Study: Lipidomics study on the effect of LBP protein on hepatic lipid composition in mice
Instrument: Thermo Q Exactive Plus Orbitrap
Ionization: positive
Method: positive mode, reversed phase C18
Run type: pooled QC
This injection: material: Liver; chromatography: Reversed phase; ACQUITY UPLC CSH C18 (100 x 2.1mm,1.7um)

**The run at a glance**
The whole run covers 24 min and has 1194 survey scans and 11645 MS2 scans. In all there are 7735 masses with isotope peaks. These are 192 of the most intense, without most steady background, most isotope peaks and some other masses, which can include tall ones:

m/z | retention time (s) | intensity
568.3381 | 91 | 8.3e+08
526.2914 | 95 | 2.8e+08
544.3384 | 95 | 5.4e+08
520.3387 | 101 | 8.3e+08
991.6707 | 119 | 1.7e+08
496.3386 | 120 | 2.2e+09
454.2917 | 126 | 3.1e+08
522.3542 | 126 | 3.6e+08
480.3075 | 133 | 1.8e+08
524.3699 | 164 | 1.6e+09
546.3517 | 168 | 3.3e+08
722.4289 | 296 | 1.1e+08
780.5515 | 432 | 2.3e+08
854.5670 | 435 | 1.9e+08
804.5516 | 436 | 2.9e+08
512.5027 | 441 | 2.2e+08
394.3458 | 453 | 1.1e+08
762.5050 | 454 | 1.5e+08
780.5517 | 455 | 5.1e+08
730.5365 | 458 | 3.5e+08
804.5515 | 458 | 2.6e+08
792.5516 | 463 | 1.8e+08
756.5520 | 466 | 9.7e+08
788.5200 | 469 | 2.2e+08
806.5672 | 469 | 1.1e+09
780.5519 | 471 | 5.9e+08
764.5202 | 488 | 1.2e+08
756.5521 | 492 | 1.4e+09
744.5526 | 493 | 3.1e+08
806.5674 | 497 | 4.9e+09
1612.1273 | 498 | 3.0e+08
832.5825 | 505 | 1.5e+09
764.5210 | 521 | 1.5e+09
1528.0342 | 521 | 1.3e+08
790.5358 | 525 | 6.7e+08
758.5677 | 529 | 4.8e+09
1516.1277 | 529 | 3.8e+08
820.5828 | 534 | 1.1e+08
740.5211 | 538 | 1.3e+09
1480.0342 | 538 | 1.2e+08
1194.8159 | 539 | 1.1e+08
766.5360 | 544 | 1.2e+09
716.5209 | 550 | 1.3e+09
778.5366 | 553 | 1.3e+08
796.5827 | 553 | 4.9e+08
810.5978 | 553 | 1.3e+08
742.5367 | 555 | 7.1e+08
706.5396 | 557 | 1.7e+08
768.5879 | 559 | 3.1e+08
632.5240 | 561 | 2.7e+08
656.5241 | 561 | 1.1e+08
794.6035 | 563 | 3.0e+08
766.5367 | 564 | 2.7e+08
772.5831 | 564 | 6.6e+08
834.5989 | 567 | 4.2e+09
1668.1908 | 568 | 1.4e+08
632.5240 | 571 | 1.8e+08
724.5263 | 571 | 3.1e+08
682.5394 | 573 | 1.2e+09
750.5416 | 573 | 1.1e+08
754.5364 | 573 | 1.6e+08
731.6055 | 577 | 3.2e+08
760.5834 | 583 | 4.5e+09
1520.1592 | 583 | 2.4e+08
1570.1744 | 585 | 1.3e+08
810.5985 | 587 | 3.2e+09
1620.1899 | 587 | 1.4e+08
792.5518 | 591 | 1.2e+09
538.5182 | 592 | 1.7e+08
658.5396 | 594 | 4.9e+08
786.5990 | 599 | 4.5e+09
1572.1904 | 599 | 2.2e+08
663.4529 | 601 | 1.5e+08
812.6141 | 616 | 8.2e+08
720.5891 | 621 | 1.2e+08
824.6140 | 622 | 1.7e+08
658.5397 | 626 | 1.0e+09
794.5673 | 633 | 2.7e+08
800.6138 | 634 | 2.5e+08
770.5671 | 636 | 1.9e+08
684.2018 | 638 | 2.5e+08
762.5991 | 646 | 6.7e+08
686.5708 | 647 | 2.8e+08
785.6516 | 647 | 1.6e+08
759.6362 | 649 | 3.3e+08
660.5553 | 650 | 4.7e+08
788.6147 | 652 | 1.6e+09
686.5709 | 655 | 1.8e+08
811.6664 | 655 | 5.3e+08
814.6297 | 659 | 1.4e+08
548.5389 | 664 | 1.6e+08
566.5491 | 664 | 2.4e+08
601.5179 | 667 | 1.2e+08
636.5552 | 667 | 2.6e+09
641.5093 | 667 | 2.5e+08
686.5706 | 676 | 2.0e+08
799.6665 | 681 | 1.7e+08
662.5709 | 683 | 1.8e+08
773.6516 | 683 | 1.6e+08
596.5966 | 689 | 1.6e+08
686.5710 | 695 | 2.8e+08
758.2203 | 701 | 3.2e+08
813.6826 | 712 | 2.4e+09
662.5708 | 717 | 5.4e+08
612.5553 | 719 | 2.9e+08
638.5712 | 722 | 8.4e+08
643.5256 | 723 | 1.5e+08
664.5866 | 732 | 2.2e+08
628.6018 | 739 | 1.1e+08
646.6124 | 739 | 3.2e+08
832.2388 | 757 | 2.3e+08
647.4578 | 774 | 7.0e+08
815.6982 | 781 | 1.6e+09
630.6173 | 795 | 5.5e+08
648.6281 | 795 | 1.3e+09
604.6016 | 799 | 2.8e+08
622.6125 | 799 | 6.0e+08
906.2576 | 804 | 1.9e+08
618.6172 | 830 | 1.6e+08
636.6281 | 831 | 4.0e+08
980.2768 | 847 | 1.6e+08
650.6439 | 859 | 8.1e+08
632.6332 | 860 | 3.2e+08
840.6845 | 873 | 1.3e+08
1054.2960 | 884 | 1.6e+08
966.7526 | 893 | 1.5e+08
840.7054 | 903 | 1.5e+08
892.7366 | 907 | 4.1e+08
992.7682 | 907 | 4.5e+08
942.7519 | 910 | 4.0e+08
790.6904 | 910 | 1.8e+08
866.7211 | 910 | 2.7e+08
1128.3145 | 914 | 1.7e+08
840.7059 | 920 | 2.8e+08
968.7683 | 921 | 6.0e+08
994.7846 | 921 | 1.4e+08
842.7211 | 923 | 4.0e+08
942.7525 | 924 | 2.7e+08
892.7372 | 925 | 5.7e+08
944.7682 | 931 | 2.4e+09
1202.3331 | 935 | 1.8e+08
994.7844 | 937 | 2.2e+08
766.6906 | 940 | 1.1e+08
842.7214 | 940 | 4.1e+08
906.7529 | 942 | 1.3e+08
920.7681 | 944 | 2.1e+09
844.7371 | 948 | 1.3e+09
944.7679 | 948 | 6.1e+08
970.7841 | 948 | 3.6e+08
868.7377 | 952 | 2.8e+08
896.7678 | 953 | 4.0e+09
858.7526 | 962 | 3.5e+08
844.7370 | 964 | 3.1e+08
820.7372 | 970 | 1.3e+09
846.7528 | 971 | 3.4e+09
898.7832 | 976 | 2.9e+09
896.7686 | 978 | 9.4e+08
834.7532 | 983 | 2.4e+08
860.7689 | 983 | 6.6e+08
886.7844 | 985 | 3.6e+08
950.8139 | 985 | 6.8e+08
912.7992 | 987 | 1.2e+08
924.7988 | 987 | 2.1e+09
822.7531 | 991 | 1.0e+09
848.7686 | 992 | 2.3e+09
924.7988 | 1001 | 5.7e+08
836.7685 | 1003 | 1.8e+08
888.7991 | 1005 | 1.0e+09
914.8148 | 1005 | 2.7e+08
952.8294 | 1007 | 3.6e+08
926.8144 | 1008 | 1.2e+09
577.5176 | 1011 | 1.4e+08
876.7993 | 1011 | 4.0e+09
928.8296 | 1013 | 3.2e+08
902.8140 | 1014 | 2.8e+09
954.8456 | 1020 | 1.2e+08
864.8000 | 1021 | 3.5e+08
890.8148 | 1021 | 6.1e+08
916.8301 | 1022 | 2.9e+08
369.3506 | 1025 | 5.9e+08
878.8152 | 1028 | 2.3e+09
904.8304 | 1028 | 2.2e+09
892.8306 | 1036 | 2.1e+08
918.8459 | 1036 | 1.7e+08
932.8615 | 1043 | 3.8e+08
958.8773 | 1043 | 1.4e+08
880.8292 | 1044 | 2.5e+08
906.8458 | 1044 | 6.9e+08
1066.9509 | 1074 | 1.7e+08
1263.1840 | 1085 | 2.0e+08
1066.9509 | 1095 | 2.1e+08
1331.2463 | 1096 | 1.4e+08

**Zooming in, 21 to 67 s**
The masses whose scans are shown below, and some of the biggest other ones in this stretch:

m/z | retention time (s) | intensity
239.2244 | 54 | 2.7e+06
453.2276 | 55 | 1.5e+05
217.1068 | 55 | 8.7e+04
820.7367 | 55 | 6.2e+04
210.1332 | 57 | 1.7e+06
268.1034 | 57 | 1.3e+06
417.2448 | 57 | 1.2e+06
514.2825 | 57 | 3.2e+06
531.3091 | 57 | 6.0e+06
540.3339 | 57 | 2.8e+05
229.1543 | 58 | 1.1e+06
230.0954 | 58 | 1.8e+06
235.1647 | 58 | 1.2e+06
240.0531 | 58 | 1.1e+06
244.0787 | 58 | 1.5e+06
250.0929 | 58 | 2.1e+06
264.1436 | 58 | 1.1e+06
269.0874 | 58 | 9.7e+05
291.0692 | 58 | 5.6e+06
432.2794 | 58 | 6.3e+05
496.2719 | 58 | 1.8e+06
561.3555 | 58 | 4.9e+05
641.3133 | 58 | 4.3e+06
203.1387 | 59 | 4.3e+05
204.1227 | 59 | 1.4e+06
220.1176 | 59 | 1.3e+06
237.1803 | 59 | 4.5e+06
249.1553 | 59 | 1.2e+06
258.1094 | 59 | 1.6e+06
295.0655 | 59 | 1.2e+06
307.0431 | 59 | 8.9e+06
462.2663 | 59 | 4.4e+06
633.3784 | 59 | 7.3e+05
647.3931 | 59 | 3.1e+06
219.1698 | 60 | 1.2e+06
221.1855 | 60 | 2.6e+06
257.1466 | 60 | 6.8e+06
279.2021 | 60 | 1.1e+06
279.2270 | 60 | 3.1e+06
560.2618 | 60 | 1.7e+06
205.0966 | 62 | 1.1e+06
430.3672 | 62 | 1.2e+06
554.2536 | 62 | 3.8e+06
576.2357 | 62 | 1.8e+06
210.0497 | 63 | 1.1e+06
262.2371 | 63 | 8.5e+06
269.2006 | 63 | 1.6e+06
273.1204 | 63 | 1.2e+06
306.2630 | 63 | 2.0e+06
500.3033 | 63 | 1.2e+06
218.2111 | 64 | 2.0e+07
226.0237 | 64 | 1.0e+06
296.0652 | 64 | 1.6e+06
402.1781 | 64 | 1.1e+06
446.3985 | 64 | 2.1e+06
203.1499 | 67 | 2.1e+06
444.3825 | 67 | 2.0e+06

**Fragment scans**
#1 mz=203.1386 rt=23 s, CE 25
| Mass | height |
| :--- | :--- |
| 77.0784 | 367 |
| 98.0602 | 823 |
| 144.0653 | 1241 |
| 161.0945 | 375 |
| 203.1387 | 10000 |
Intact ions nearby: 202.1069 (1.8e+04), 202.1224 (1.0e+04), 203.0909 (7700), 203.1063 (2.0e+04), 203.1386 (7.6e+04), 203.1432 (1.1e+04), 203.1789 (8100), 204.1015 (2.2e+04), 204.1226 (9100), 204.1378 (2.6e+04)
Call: The ion is C9H19N2O3+.
Peak assignments:
  203.1387 = C9H19N2O3+ precursor
  144.0653 = C6H10NO3+ (loss of C3H9N)
  98.0602 = C5H8NO+ (loss of C4H11NO2)

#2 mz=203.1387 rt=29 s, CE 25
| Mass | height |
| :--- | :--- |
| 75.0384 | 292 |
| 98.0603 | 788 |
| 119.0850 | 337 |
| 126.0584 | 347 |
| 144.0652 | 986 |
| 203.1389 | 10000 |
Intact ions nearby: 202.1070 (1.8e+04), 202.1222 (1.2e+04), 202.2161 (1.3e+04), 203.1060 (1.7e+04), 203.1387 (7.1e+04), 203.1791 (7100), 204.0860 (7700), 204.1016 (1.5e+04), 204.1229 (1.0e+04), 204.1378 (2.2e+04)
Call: The ion is C9H19N2O3+.
Peak assignments:
  203.1389 = C9H19N2O3+ precursor
  144.0652 = C6H10NO3+ (loss of C3H9N)
  98.0603 = C5H8NO+ (loss of C4H11NO2)
Possible structures for C9H19N2O3 [M]+ (probability):
  CC(NC(=O)CC[N+](C)(C)C)C(=O)O (in silico): 0.05
  C[N+](C)(C)CC(=O)NCCCC(=O)O (in silico): 0.04
  C[N+](C)(C)CCCC(=O)NCC(=O)O (in silico): 0.04
  none of these: 0.87

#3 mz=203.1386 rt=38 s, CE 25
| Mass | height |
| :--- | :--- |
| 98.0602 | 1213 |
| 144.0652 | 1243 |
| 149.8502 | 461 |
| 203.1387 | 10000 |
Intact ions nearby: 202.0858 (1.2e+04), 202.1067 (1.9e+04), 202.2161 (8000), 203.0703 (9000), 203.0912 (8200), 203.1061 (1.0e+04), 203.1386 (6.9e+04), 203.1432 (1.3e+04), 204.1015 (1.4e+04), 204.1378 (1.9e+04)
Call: The ion is C9H19N2O3+.
Peak assignments:
  203.1387 = C9H19N2O3+ precursor
  144.0652 = C6H10NO3+ (loss of C3H9N)
  98.0602 = C5H8NO+ (loss of C4H11NO2)

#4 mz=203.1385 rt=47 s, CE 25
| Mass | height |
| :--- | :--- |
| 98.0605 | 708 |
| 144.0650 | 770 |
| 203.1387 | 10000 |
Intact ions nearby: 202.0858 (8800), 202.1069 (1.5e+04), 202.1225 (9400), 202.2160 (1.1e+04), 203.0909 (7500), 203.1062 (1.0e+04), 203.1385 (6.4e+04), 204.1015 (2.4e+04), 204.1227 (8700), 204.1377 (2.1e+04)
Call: The ion is C9H19N2O3+.
Peak assignments:
  203.1387 = C9H19N2O3+ precursor
  144.0650 = C6H10NO3+ (loss of C3H9N)
  98.0605 = C5H8NO+ (loss of C4H11NO2)

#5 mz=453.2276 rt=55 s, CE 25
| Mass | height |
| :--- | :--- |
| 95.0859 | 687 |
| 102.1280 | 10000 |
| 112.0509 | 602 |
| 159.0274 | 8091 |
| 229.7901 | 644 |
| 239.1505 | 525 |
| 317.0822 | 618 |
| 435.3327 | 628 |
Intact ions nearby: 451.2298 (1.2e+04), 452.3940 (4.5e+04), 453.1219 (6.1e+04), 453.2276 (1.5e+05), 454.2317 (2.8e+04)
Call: Low-mass fragments fit 112.0509 C4H6N3O+, 102.1280 C6H16N+, 95.0859 C7H11+.

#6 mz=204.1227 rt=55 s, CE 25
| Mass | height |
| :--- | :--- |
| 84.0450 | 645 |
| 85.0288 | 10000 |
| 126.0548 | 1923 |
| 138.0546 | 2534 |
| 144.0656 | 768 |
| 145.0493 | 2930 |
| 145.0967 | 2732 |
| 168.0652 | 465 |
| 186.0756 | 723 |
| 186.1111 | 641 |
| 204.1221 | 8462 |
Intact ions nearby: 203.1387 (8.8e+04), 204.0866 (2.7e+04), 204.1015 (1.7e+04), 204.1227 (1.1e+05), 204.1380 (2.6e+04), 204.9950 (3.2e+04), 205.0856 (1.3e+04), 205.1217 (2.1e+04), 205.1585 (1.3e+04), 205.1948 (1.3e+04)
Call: The ion is C9H18NO4+.
Peak assignments:
  204.1221 = C9H18NO4+ precursor
  145.0493 = C6H9O4+ (loss of C3H9N)
  144.0656 = C6H10NO3+ (loss of C3H8O)
  138.0546 = C7H8NO2+
  126.0548 = C6H8NO2+
  85.0288 = C4H5O2+ (loss of C5H13NO2)
  84.0450 = C4H6NO+ (loss of C5H12O3)

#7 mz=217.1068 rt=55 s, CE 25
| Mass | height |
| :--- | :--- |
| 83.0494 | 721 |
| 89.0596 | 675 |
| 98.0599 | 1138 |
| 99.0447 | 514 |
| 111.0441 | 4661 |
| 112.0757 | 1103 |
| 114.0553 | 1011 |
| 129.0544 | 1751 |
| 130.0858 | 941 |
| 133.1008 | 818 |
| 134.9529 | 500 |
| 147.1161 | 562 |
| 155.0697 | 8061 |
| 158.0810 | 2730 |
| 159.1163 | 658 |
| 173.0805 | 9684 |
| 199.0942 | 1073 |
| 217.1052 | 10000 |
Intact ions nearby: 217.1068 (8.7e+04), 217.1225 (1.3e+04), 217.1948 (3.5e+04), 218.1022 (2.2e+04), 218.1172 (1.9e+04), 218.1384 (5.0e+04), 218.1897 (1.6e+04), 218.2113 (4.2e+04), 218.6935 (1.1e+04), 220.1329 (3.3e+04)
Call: Low-mass fragments fit 112.0757 C6H10NO+, 111.0441 C6H7O2+, 99.0447 C5H7O2+, 89.0596 C4H9O2+, 83.0494 C5H7O+.

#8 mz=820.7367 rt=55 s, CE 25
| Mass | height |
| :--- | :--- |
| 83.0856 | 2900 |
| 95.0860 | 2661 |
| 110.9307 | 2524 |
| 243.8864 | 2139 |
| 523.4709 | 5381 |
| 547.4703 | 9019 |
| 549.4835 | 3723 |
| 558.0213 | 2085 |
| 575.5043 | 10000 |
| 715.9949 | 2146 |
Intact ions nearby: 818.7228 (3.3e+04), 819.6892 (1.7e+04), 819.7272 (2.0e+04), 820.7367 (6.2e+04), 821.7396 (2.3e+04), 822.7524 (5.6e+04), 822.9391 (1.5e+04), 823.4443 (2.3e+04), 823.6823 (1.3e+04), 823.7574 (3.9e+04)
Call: Level 3: TG 48:2 | C51H94O6 | [M+NH4]+.
Peak assignments:
  575.5043 = C37H67O4+
  523.4709 = C33H63O4+
  95.0860 = C7H11+
  83.0856 = C6H11+

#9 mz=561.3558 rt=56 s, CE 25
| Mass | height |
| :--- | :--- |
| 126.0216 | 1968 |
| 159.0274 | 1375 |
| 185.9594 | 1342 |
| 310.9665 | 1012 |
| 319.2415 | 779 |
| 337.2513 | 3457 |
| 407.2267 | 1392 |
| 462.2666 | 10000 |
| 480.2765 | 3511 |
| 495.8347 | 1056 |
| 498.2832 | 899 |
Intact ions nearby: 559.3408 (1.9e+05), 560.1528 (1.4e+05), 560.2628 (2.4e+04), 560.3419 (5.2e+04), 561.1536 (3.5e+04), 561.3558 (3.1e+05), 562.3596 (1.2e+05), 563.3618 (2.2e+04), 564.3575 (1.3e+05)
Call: Tentative composition C28H53N2O7S+.
Peak assignments:
  480.2765 = C26H42NO5S+
  462.2666 = C26H40NO4S+
  337.2513 = C16H37N2O3S+
  319.2415 = C16H35N2O2S+
  159.0274 = C10H7S+
  126.0216 = C2H8NO3S+

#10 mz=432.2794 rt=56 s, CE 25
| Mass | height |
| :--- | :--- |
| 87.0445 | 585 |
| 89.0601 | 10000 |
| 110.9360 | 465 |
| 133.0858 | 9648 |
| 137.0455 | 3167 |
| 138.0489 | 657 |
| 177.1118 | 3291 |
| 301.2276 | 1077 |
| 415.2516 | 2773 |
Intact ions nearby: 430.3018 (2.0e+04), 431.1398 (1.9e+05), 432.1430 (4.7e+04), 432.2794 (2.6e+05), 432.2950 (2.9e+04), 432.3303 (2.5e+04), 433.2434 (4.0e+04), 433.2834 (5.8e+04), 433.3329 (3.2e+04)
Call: [M+NH4]+ of C18H38O10: Nonaethylene glycol, OCCOCCOCCOCCOCCOCCOCCOCCOCCO, or an isomer much like it. Likely class: Organooxygen compounds.
Peak assignments:
  177.1118 = C8H17O4+
  137.0455 = C4H9O5+
  133.0858 = C6H13O3+
  89.0601 = C4H9O2+
  87.0445 = C4H7O2+
Possible structures for C18H38O10 [M+NH4]+ (probability):
  Nonaethylene glycol, OCCOCCOCCOCCOCCOCCOCCOCCOCCO: 0.48
  none of these: 0.52

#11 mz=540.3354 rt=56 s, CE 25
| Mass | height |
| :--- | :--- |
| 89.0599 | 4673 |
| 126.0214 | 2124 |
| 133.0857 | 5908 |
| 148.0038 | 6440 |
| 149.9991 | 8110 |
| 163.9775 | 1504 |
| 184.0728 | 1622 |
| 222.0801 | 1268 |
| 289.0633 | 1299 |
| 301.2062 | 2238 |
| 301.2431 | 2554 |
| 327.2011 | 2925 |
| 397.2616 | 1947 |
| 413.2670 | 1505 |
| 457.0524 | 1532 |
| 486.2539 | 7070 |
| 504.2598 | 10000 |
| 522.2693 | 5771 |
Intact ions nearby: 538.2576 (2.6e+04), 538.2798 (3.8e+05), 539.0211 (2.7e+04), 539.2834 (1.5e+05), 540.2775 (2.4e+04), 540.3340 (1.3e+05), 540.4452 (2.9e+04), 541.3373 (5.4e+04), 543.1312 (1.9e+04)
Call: Low-mass fragments fit 89.0599 C4H9O2+. Commonly read as 89.0599 (polyethylene glycol unit), though other structures fit.

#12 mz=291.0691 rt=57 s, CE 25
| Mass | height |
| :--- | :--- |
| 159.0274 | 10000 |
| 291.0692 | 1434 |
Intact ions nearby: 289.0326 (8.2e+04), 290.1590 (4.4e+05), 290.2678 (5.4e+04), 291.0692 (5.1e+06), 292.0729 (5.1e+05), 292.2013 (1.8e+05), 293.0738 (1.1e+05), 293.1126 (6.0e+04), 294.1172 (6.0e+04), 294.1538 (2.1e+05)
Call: Tentative composition C10H12N4NaO5+.
Peak assignments:
  291.0692 = C10H12N4NaO5+ precursor
  159.0274 = C5H4N4NaO+ (loss of C5H8O4)
Possible structures for C10H12N4O5 [M+Na]+ (probability):
  Inosine, O=c1nc[nH]c2c1ncn2C1OC(CO)C(O)C1O: 0.14
  none of these: 0.86

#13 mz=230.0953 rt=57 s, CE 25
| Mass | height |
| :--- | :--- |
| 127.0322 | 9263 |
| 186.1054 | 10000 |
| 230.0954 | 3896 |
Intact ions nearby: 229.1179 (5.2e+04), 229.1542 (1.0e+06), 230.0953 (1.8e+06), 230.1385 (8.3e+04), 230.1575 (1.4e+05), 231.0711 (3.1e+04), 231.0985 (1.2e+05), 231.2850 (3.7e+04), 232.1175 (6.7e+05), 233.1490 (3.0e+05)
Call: The ion is C9H16N3O2S+. Likely class: Carboxylic acids and derivatives.
Peak assignments:
  230.0954 = C9H16N3O2S+ precursor
  186.1054 = C8H16N3S+ (loss of CO2)
  127.0322 = C5H7N2S+ (loss of C4H9NO2)

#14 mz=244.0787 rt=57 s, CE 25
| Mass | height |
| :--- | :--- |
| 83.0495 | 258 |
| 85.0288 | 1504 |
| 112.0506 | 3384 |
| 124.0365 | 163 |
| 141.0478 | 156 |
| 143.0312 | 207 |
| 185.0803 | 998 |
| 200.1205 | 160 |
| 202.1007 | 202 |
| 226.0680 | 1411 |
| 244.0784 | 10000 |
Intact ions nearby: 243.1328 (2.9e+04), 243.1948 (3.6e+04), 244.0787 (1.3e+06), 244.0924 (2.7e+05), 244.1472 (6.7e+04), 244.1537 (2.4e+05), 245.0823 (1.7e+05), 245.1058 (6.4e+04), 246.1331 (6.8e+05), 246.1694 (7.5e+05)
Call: Likely formula C8H15NO6 ([M+Na]+, ion C8H15NNaO6+). Likely class: Organooxygen compounds.
Peak assignments:
  244.0784 = C8H15NNaO6+ precursor
  226.0680 = C8H13NNaO5+ (loss of H2O)
  143.0312 = C4H8NaO4+ (loss of C4H7NO2)
  124.0365 = C4H7NNaO2+ (loss of C4H8O4)
  85.0288 = C4H5O2+ (loss of C4H10NNaO4)
  83.0495 = C5H7O+ (loss of C3H8NNaO5)
Possible structures for C8H15NO6 [M+Na]+ (probability):
  N-Acetyl-D-Mannosamine, CC(=O)NC(C=O)C(O)C(O)C(O)CO: 0.23
  N-acetylglucosamine, CC(=O)NC1C(O)OC(CO)C(O)C1O: 0.11
  O=CCNC1C(O)OC(CO)C(O)C1O: 0.03
  none of these: 0.63

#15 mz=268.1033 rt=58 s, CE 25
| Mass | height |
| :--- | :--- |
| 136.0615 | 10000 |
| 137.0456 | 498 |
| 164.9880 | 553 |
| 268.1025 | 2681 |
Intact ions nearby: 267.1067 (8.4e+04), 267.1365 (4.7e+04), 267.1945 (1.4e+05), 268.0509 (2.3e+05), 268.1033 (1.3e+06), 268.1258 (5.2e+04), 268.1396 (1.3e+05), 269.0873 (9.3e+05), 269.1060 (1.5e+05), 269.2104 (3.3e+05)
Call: Likely formula C10H13N5O4 ([M+H]+, ion C10H14N5O4+). Likely class: Purine nucleosides.
Peak assignments:
  268.1025 = C10H14N5O4+ precursor
  137.0456 = C5H5N4O+ (loss of C5H9NO3)
  136.0615 = C5H6N5+ (loss of C5H8O4)
Possible structures for C10H13N5O4 [M+H]+ (probability):
  Adenosine, Nc1ncnc2c1ncn2C1OC(CO)C(O)C1O: 0.32
  2-(6-aminopurin-9-yl)-5-methoxyoxolane-3,4-diol, COC1OC(n2cnc3c(N)ncnc32)C(O)C1O: 0.07
  2-(hydroxymethyl)-5-(2-imino-1H-purin-9-yl)oxolane-3,4-diol, N=c1nc2c(c[nH]1)ncn2C1OC(CO)C(O)C1O: 0.03
  none of these: 0.58

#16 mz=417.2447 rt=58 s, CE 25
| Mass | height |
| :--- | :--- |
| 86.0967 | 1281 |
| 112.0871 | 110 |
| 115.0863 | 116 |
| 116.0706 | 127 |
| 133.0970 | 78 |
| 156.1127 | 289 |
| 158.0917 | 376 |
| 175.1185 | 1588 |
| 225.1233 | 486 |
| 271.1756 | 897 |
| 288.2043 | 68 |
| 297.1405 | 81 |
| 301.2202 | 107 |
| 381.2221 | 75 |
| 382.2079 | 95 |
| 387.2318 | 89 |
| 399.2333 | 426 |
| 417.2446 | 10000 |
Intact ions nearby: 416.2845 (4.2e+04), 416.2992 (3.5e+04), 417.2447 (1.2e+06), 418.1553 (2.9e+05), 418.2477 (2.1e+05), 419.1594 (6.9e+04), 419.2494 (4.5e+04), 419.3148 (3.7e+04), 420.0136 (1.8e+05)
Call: Likely formula C17H32N6O6 ([M+H]+, ion C17H33N6O6+). Likely class: Polypeptides.
Peak assignments:
  417.2446 = C17H33N6O6+ precursor
  382.2079 = C17H28N5O5+ (loss of H2O + NH3)
  288.2043 = C12H26N5O3+ (loss of C5H7NO3)
  225.1233 = C11H17N2O3+ (loss of C6H16N4O3)
  175.1185 = C6H15N4O2+
  156.1127 = C7H14N3O+
  133.0970 = C5H13N2O2+
  116.0706 = C5H10NO2+
  115.0863 = C5H11N2O+
  112.0871 = C5H10N3+
  86.0967 = C5H12N+

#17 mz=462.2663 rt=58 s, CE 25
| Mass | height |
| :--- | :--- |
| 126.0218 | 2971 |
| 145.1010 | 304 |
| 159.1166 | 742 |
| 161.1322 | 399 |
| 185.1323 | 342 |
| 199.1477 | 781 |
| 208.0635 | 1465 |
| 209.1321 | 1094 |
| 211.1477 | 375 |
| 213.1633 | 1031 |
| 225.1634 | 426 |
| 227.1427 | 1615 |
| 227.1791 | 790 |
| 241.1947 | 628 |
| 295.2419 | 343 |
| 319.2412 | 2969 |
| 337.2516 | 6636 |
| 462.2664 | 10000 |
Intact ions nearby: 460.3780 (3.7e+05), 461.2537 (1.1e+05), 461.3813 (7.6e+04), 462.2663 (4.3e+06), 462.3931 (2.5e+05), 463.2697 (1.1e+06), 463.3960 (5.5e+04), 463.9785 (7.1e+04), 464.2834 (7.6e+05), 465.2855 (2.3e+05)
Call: Tentative composition C26H40NO4S+.
Peak assignments:
  462.2664 = C26H40NO4S+ precursor
  319.2412 = C24H31+
  295.2419 = C22H31+ (loss of C4H9NO4S)
  241.1947 = C18H25+
  227.1791 = C17H23+
  227.1427 = C16H19O+
  225.1634 = C17H21+
  213.1633 = C16H21+
  211.1477 = C16H19+
  209.1321 = C16H17+
  208.0635 = C7H14NO4S+
  199.1477 = C15H19+
  185.1323 = C14H17+
  161.1322 = C12H17+
  159.1166 = C12H15+
  145.1010 = C11H13+
  126.0218 = C2H8NO3S+

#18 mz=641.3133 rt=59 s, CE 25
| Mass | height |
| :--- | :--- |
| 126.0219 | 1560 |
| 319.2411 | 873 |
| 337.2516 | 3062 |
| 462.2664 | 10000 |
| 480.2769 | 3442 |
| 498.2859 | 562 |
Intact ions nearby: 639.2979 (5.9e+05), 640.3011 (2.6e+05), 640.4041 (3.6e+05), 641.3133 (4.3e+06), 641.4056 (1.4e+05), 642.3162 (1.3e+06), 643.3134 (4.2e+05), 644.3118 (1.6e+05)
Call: Tentative composition C28H53N2O10S2+.
Peak assignments:
  480.2769 = C26H42NO5S+
  462.2664 = C26H40NO4S+
  337.2516 = C16H37N2O3S+
  126.0219 = C2H8NO3S+
Possible structures for C28H49NO10S2 [M+NH4]+ (probability):
  CC(CCC(=O)NCCS(=O)(=O)O)C1CCC2C3C(O)CC4CC(OS(=O)(=O)CCO)CCC4(C)C3CC(O)C12C (in silico): 0.15
  none of these: 0.85

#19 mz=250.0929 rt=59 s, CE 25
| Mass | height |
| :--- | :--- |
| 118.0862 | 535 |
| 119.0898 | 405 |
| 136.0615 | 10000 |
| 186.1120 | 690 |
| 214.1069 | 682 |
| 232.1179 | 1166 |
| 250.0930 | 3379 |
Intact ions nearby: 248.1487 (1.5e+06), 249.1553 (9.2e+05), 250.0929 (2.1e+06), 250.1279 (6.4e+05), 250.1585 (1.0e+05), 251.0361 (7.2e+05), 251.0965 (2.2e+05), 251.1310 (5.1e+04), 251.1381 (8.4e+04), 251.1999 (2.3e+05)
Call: Likely formula C10H11N5O3 ([M+H]+, ion C10H12N5O3+).
Peak assignments:
  250.0930 = C10H12N5O3+ precursor
  136.0615 = C5H6N5+ (loss of C5H6O3)
Possible structures (probability):
  Adenosine, Nc1ncnc2c1ncn2C1OC(CO)C(O)C1O as [M+H-H2O]+: 0.17
  Nc1ncnc2c1ncn2C1OC(CO)=CC1O as [M+H]+: 0.08
  none of these: 0.75

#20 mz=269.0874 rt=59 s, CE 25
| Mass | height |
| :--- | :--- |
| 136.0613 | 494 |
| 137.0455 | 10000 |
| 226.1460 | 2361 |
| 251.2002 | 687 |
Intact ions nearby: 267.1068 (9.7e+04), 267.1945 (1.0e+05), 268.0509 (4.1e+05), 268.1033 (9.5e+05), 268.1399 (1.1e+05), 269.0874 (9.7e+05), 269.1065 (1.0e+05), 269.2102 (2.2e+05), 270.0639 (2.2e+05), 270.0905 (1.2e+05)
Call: Comes out with scan 12, and together they fit one molecule, C10H12N4O5, as [M+Na]+ there and [M+H]+ here. Tentatively Inosine, O=c1nc[nH]c2c1ncn2C1OC(CO)C(O)C1O (C10H12N4O5, [M+H]+).
Peak assignments:
  137.0455 = C5H5N4O+ (loss of C5H8O4)
  136.0613 = C4H10NO4+ (loss of C6H3N3O)
Possible structures for C10H12N4O5 [M+H]+ (probability):
  Inosine, O=c1nc[nH]c2c1ncn2C1OC(CO)C(O)C1O: 0.50
  Allopurinol riboside, OCC1OC(n2ncc3c(O)ncnc32)C(O)C1O: 0.19
  none of these: 0.31

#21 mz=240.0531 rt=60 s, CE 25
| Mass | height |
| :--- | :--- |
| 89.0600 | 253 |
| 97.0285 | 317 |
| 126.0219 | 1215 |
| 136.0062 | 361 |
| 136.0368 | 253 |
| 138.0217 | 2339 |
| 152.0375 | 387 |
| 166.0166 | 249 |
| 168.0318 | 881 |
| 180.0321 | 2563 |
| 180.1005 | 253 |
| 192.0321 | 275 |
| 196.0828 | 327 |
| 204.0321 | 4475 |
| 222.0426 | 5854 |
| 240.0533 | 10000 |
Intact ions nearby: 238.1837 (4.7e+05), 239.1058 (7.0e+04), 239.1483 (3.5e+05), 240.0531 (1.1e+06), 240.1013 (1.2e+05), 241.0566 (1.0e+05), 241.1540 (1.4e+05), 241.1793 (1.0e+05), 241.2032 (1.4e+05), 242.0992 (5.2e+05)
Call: The ion is C7H14NO6S+.
Peak assignments:
  240.0533 = C7H14NO6S+ precursor
  222.0426 = C7H12NO5S+ (loss of H2O)
  204.0321 = C7H10NO4S+ (loss of 2 H2O)
  196.0828 = C6H14NO6+ (loss of CS)
  192.0321 = C6H10NO4S+ (loss of CH4O2)
  180.0321 = C5H10NO4S+ (loss of C2H4O2)
  166.0166 = C4H8NO4S+ (loss of C3H6O2)
  152.0375 = C4H10NO3S+ (loss of C3H4O3)
  138.0217 = C3H8NO3S+ (loss of C4H6O3)
  136.0062 = C3H6NO3S+ (loss of C4H8O3)
  126.0219 = C2H8NO3S+ (loss of C5H6O3)
  97.0285 = C5H5O2+
  89.0600 = C4H9O2+ (loss of C3H5NO4S)
Possible structures for C7H15NO7S [M+H-H2O]+ (probability):
  O=CC(O)C(O)C(O)CNCCS(=O)(=O)O (in silico): 0.22
  none of these: 0.78

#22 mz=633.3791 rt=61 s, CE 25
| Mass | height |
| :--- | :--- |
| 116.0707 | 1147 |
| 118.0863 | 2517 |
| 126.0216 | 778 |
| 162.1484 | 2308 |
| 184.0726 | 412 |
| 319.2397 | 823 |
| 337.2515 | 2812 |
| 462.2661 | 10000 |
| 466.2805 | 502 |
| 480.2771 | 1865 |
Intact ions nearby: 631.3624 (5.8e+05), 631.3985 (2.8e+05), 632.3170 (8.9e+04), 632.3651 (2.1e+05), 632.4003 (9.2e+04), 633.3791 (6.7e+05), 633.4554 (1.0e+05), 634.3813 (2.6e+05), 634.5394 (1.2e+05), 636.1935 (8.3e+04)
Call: Low-mass fragments fit 118.0863 C5H12NO2+, 116.0707 C5H10NO2+.

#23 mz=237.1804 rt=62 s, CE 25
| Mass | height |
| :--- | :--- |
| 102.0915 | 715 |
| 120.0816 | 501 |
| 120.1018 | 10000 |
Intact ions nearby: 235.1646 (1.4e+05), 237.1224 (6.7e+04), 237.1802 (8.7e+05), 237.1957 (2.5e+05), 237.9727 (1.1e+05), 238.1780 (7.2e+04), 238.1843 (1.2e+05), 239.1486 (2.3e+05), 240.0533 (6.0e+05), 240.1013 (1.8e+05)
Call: The ion is C10H25N2O4+.
Peak assignments:
  120.1018 = C5H14NO2+ (loss of C5H11NO2)
  120.0816 = C8H10N+
  102.0915 = C5H12NO+ (loss of C5H13NO3)

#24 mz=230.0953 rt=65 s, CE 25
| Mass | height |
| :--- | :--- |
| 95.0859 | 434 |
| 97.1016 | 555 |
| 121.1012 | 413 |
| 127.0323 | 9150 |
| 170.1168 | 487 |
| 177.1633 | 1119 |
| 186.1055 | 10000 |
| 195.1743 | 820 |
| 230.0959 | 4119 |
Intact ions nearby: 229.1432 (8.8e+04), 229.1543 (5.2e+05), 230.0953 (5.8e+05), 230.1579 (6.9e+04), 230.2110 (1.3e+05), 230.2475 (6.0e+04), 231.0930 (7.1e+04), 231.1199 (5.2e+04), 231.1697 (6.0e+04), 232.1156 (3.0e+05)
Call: The ion is C9H16N3O2S+.
Peak assignments:
  230.0959 = C9H16N3O2S+ precursor
  186.1055 = C8H16N3S+ (loss of CO2)
  127.0323 = C5H7N2S+ (loss of C4H9NO2)
  97.1016 = C7H13+ (loss of C2H3N3O2S)
  95.0859 = C7H11+ (loss of C2H5N3O2S)

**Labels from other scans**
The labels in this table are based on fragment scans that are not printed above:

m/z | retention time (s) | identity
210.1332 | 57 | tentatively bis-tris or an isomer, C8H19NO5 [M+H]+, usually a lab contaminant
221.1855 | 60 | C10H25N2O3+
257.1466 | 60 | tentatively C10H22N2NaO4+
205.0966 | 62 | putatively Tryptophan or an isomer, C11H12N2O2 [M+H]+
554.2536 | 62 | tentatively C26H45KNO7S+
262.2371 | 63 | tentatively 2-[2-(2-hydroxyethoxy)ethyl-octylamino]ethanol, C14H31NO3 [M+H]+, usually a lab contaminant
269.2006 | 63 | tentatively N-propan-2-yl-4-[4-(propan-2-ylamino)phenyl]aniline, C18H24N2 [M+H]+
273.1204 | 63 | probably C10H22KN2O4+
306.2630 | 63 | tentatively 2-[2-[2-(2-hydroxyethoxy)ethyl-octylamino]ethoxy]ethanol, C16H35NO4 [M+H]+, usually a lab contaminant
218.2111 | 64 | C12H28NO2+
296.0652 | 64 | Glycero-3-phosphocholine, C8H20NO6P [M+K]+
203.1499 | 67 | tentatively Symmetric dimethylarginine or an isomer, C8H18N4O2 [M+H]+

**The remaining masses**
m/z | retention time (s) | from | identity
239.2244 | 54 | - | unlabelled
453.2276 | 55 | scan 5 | unlabelled
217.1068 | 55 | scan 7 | unlabelled
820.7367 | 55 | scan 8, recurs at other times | TG 48:2, C51H94O6 [M+NH4]+ (perhaps background, or a peak's tail)
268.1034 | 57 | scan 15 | probably C10H13N5O4 [M+H]+
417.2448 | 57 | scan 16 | probably C17H32N6O6 [M+H]+
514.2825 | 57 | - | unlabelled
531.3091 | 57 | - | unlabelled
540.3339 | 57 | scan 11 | unlabelled
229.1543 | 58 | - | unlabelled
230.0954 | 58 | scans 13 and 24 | C9H16N3O2S+
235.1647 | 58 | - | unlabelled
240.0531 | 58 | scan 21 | C7H14NO6S+
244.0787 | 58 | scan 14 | probably C8H15NO6 [M+Na]+
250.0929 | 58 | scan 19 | probably C10H11N5O3 [M+H]+
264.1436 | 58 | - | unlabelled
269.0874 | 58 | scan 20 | tentatively Inosine, C10H12N4O5 [M+H]+
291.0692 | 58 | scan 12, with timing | probably [M+Na]+ of the molecule that gives 269.0874 (tentatively Inosine)
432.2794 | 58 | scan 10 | Nonaethylene glycol or an isomer, C18H38O10 [M+NH4]+, usually a lab contaminant
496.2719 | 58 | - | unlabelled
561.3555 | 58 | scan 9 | tentatively C28H53N2O7S+
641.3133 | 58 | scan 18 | tentatively C28H53N2O10S2+
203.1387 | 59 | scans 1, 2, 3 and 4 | C9H19N2O3+
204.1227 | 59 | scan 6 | C9H18NO4+
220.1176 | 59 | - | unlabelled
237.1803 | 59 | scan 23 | C10H25N2O4+
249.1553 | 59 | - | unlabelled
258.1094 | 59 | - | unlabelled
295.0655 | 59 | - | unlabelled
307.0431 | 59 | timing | probably [M+K]+ of the molecule that gives 269.0874 (tentatively Inosine)
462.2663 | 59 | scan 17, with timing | C26H40NO4S+, probably an in-source fragment of the molecule that gives 641.3133 (tentatively C28H53N2O10S2+)
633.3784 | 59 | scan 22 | unlabelled
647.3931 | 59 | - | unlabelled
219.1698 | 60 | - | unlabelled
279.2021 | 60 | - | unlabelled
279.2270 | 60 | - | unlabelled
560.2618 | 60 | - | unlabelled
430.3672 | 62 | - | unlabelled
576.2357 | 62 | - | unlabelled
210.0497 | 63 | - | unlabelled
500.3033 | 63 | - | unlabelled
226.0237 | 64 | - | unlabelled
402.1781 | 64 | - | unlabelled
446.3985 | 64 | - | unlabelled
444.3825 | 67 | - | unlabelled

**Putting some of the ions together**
- At 58 s, 3 masses probably come from one molecule, tentatively Inosine (C10H12N4O5): 269.0874 [M+H]+, 291.0692 [M+Na]+ and 307.0431 [M+K]+.